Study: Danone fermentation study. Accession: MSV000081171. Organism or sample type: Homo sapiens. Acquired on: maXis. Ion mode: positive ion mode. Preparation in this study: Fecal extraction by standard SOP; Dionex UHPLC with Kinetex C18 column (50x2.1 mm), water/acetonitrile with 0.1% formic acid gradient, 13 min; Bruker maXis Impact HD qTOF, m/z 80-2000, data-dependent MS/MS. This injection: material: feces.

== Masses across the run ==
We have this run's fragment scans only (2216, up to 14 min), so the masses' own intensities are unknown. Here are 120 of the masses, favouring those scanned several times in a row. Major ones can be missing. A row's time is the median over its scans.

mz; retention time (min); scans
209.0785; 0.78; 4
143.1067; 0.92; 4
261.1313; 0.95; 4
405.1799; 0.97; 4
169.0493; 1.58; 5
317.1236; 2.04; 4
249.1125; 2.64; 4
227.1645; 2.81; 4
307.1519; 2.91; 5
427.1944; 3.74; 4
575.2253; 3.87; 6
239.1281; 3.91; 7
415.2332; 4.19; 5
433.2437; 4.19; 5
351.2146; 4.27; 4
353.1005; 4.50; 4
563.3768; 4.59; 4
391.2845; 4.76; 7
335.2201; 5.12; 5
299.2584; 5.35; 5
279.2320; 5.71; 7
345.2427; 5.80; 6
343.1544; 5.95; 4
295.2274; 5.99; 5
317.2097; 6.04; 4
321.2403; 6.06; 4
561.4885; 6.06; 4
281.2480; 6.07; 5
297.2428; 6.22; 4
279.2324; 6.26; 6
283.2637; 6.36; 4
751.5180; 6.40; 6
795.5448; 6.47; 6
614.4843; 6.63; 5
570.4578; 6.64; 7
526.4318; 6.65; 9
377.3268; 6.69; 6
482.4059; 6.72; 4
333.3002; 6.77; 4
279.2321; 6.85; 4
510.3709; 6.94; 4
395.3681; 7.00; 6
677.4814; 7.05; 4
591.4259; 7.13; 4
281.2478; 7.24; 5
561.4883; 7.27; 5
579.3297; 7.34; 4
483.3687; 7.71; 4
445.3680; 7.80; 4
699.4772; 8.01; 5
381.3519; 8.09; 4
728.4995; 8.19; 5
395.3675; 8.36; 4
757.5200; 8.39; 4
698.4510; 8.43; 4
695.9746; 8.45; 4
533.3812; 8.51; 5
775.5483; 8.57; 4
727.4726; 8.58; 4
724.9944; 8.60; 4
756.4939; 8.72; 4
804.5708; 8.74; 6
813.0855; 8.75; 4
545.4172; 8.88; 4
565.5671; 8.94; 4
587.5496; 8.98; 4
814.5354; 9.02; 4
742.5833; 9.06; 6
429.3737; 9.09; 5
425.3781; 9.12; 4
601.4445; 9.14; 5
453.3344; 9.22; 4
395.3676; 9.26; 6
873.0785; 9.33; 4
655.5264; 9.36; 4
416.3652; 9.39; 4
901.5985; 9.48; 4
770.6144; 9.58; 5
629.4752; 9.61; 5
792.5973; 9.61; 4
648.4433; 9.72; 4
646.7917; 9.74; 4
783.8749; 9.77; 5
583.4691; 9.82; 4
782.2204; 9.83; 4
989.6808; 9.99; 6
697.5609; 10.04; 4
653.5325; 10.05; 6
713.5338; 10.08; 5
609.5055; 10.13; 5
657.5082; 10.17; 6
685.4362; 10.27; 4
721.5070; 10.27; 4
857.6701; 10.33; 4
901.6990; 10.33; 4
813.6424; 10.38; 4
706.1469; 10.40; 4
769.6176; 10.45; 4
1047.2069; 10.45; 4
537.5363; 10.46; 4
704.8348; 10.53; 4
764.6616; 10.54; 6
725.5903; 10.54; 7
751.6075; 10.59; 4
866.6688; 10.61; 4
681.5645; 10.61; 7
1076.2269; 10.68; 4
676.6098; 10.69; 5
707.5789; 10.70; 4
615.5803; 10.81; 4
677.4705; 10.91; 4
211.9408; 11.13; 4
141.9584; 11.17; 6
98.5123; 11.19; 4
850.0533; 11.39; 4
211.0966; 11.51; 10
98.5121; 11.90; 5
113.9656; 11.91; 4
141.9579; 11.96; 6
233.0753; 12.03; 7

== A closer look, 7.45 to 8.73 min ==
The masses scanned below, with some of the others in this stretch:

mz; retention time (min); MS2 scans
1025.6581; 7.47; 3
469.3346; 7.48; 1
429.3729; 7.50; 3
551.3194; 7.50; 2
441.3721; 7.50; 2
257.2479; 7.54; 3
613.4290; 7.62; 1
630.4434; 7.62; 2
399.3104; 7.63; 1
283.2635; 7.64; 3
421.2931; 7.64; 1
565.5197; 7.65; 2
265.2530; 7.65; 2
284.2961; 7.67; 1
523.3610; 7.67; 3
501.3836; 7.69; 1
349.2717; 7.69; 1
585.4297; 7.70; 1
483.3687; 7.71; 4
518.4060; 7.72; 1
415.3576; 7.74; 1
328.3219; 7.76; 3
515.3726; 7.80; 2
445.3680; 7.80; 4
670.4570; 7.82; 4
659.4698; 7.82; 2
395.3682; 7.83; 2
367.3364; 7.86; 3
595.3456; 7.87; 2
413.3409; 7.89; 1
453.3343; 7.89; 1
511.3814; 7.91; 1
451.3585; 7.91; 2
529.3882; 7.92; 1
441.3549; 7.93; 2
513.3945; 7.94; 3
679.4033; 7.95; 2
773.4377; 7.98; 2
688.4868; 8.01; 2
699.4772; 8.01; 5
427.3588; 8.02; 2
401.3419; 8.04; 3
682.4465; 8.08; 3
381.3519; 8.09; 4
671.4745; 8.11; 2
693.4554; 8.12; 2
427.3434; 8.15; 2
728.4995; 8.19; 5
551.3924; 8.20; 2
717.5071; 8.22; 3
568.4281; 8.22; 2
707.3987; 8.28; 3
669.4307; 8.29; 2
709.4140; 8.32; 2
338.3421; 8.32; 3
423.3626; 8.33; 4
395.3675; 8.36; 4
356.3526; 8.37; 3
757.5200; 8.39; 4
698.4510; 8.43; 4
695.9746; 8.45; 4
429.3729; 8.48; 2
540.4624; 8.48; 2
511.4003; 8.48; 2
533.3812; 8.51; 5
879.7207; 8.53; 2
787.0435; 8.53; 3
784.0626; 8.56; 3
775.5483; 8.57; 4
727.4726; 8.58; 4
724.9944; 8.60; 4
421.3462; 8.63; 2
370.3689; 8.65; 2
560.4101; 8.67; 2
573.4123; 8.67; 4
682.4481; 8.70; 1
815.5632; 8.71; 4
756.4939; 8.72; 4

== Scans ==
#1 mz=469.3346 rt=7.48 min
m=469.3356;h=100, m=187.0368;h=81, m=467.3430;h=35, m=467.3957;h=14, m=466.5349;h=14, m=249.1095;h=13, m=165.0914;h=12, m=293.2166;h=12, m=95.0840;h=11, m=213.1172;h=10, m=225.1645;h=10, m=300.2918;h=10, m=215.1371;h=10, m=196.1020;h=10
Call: No annotation.

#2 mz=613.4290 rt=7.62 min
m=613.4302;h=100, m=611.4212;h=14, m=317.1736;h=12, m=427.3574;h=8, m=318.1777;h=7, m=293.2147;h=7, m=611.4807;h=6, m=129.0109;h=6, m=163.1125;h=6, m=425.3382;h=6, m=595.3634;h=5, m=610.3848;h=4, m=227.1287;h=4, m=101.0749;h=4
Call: Ion formula probably C32H62NaO9+. Another ion of the same compound would help confirm this.

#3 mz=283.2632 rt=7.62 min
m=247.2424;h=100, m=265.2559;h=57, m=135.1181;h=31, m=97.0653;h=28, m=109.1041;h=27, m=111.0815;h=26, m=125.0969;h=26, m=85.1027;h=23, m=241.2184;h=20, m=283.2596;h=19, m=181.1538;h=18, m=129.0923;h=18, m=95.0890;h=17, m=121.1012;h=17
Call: Ion formula C18H35O2+; adduct and structure open.

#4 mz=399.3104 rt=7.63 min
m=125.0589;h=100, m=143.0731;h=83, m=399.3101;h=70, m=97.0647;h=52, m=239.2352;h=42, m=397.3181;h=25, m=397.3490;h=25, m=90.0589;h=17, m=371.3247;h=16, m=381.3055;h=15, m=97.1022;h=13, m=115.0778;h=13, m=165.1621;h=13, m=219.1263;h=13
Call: Ion formula probably C23H43O5+. A better scan would help confirm this.

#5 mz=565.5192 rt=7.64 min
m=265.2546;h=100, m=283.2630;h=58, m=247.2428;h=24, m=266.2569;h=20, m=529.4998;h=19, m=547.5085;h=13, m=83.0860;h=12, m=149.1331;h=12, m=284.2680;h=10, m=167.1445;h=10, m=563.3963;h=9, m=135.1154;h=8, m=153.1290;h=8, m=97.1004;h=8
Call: Ion formula C36H69O4+; adduct and structure open. Class: Fatty Acyls.
Annotated peaks: m/z 547.5085 C36H67O3+ loss of H2O; m/z 529.4998 C36H65O2+ loss of 2 H2O; m/z 283.2630 C18H35O2+; m/z 247.2428 C18H31+; m/z 149.1331 C11H17+; m/z 97.1004 C7H13+; m/z 83.0860 C6H11+

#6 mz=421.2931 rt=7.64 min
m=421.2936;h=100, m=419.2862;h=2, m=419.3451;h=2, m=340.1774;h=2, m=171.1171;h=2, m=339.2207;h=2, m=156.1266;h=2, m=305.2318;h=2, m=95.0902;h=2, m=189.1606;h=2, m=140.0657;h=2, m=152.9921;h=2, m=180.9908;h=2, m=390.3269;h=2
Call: Ion formula probably C23H42NaO5+. Another ion of the same compound would help confirm this.

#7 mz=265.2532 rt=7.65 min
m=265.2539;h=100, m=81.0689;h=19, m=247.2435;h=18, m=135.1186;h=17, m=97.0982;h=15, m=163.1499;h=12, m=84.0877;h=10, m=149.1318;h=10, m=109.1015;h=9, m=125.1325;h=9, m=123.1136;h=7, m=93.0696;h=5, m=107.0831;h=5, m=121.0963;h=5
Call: Ion formula C18H33O+; adduct and structure open.

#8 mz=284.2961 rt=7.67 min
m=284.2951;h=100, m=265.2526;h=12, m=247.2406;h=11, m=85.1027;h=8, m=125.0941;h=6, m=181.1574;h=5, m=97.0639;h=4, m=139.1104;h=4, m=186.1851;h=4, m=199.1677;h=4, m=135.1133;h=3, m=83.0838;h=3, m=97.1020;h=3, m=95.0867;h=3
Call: Ion formula probably C18H38NO+. A better scan would help confirm this.

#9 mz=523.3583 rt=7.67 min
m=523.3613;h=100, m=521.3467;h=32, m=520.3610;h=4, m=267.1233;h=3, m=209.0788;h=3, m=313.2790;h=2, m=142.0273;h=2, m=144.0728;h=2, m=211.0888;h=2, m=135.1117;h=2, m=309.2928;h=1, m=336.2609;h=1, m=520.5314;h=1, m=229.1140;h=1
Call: Ion formula probably C28H52NaO7+. A better scan would help confirm this.

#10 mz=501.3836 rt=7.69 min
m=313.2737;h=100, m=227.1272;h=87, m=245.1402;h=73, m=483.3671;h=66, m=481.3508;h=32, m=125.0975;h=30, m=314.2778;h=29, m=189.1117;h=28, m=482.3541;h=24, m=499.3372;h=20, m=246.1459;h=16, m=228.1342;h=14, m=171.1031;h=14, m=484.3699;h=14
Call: Not annotated.

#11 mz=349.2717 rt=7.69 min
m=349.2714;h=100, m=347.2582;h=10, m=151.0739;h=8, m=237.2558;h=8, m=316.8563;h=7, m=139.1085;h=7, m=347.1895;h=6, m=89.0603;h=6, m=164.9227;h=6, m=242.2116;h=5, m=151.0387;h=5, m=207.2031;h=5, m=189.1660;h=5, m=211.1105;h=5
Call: Ion formula C20H38NaO3+; adduct and structure open. Another ion of the same compound would help confirm this.

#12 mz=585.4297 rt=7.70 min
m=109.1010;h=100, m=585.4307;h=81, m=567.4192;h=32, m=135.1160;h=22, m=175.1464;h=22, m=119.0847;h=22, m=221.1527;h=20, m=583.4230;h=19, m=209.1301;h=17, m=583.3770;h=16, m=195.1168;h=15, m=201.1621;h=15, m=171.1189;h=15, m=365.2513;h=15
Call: Ion formula probably C40H57O3+. Class: Prenol lipids.
Annotated peaks: m/z 585.4307 C40H57O3+ (precursor); m/z 567.4192 C40H55O2+ loss of H2O; m/z 221.1527 C14H21O2+; m/z 195.1168 C15H15+; m/z 135.1160 C10H15+; m/z 119.0847 C9H11+; m/z 109.1010 C8H13+

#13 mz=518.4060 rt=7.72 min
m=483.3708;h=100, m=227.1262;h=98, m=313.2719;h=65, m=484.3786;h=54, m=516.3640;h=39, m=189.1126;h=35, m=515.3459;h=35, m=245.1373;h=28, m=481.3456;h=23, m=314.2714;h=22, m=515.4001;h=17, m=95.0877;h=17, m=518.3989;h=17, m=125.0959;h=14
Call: Ion formula probably C28H56NO7+.

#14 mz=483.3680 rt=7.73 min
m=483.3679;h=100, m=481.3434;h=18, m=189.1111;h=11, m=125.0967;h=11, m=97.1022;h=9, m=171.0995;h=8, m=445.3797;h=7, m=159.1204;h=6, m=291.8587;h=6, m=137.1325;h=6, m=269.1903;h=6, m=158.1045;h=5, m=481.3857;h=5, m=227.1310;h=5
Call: Small ions: 137.1325 C10H17+, 125.0967 C8H13O+.

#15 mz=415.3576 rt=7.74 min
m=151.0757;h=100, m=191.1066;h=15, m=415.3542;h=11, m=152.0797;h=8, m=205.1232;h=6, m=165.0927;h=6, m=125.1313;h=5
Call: Ion formula probably C28H47O2+. Class: Prenol lipids.
Possible structures for C28H46O2 [M+H]+ (probability): CC(C)=CCCC(C)CCCC(C)CCCC1(C)CCc2cc(O)c(C)c(C)c2O1 0.28; CC(C)=CCCC(C)CCCC(C)CCCC1(C)CCc2c(C)c(O)cc(C)c2O1 0.13; other 0.59
Annotated peaks: m/z 415.3542 C28H47O2+ (precursor); m/z 205.1232 C13H17O2+; m/z 191.1066 C12H15O2+; m/z 151.0757 C9H11O2+

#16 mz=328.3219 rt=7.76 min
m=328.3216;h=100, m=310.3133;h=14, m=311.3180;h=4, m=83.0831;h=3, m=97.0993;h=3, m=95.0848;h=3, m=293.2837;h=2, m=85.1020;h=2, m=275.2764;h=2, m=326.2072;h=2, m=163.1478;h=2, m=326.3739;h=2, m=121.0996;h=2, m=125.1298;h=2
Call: Ion formula C20H42NO2+; adduct and structure open.

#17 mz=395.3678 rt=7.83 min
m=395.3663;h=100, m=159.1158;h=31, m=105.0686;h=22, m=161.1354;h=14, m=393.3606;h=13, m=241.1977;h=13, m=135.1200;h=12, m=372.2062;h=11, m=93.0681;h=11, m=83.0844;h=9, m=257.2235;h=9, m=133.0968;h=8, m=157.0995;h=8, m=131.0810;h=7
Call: Ion formula probably C29H47+.

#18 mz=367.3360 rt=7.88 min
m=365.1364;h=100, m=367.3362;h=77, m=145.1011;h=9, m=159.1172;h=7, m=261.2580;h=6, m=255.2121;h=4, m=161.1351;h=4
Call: Ion formula C27H43+; adduct and structure open. A better scan would help confirm this.

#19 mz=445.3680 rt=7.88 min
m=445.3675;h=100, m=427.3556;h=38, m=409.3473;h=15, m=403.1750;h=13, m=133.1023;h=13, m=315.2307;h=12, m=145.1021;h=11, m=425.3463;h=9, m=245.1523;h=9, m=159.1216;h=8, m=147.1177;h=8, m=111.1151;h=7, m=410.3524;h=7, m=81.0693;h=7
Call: Ion formula probably C29H49O3+.

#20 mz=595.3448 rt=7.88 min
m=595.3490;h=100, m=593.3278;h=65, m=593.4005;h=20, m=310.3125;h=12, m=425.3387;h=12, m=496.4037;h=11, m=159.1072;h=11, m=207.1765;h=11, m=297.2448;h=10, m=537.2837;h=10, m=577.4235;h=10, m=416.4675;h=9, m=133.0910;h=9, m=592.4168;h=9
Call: Ion formula probably C30H52NaO10+. Another ion of the same compound would help confirm this.

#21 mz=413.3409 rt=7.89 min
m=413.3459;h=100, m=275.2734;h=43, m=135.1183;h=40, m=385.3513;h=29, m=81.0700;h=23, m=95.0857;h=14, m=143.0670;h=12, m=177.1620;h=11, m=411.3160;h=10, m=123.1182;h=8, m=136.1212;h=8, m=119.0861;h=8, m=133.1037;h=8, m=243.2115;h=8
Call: Small ions: 119.0861 C9H11+, 95.0857 C7H11+, 81.0700 C6H9+.

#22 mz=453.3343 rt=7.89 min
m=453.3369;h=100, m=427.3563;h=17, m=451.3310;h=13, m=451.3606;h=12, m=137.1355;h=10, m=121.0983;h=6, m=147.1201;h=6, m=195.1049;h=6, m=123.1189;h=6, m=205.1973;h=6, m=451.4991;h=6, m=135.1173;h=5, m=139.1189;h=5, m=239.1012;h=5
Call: Ion formula probably C30H45O3+. A better scan would help confirm this.

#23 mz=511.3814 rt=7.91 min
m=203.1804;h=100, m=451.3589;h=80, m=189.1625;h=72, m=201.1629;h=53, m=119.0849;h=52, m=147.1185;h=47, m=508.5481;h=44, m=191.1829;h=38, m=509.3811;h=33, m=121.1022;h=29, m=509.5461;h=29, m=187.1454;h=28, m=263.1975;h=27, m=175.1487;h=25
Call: Losses from the precursor: C2H4O2 to 451.3589. Small ions: 119.0849 C9H11+.

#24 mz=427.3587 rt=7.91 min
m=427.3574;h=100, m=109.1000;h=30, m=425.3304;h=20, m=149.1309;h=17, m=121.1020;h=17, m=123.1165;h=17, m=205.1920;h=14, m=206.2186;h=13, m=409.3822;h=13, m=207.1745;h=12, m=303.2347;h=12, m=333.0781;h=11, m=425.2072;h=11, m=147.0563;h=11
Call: Ion formula C29H47O2+; adduct and structure open. A better scan would help confirm this.

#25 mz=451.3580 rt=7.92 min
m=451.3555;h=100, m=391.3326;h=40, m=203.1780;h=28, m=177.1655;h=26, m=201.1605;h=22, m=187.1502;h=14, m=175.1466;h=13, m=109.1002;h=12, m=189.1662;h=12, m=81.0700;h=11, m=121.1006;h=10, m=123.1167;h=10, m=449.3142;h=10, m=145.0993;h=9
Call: Ion formula C31H47O2+; adduct and structure open.

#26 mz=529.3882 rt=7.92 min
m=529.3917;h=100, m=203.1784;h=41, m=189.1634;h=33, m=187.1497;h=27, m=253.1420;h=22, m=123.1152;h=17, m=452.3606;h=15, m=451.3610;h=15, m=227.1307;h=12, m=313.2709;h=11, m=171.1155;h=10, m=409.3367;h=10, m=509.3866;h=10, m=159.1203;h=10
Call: Ion formula probably C33H53O5+. A better scan would help confirm this.

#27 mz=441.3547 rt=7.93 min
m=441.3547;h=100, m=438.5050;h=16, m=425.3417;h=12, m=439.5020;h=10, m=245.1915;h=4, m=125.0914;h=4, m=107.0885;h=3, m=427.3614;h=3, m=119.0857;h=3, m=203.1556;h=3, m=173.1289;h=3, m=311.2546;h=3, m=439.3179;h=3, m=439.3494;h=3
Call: Small ions: 119.0857 C9H11+.

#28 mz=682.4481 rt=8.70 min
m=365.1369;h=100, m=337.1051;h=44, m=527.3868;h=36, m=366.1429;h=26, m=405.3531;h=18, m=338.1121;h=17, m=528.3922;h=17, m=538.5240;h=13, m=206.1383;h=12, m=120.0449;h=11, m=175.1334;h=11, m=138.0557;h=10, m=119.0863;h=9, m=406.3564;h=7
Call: Tentative formulas, best first: C37H65NO8P+, score 0.32. Small ions: 138.0557 C7H8NO2+, 119.0863 C9H11+.

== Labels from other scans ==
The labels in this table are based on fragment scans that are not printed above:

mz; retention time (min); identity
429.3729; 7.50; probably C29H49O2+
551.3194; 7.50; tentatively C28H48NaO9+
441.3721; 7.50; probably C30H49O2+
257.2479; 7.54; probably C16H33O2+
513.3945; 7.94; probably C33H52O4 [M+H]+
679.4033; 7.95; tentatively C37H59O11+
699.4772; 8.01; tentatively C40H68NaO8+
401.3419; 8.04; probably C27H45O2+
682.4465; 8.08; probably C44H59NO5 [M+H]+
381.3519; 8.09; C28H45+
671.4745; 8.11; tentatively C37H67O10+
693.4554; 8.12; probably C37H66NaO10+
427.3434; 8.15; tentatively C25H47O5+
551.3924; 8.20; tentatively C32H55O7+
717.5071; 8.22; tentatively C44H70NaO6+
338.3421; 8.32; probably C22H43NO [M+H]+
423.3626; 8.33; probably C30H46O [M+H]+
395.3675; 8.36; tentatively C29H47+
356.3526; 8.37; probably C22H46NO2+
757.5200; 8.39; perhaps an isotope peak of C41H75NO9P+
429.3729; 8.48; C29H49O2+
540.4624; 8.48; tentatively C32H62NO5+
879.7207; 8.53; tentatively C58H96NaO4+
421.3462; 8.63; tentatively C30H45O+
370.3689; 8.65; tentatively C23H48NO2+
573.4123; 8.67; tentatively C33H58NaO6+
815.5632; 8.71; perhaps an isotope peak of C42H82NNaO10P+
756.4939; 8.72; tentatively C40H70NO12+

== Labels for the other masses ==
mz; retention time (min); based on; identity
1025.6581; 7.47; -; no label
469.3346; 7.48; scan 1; no label
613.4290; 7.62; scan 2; tentatively C32H62NaO9+
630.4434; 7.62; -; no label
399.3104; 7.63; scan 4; tentatively C23H43O5+
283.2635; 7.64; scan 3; probably C18H35O2+
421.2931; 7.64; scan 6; tentatively C23H42NaO5+
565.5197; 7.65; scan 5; C36H69O4+
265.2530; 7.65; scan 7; probably C18H33O+
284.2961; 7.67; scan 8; tentatively C18H38NO+
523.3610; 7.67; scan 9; tentatively C28H52NaO7+
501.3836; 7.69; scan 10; no label
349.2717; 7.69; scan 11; probably C20H38NaO3+
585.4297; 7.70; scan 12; tentatively C40H57O3+
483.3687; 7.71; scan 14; no label
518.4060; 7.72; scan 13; tentatively C28H56NO7+
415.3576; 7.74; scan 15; tentatively C28H47O2+
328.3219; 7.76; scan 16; probably C20H42NO2+
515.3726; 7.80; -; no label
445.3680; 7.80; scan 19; tentatively C29H49O3+
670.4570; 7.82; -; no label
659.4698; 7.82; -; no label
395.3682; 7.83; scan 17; tentatively C29H47+
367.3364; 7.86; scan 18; probably C27H43+
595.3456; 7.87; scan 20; tentatively C30H52NaO10+
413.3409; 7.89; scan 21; no label
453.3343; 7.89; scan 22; tentatively C30H45O3+
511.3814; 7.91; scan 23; no label
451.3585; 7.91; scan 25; probably C31H47O2+
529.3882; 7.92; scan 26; tentatively C33H53O5+
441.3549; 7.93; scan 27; no label
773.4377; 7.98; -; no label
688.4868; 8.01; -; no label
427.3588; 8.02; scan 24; probably C29H47O2+
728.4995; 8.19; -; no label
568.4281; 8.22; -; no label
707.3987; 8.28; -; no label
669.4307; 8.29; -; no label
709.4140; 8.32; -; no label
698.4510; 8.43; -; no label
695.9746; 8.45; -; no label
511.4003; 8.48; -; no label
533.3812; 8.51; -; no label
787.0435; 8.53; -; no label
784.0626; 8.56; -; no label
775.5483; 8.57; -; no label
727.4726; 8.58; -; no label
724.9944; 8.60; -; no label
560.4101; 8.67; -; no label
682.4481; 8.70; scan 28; no label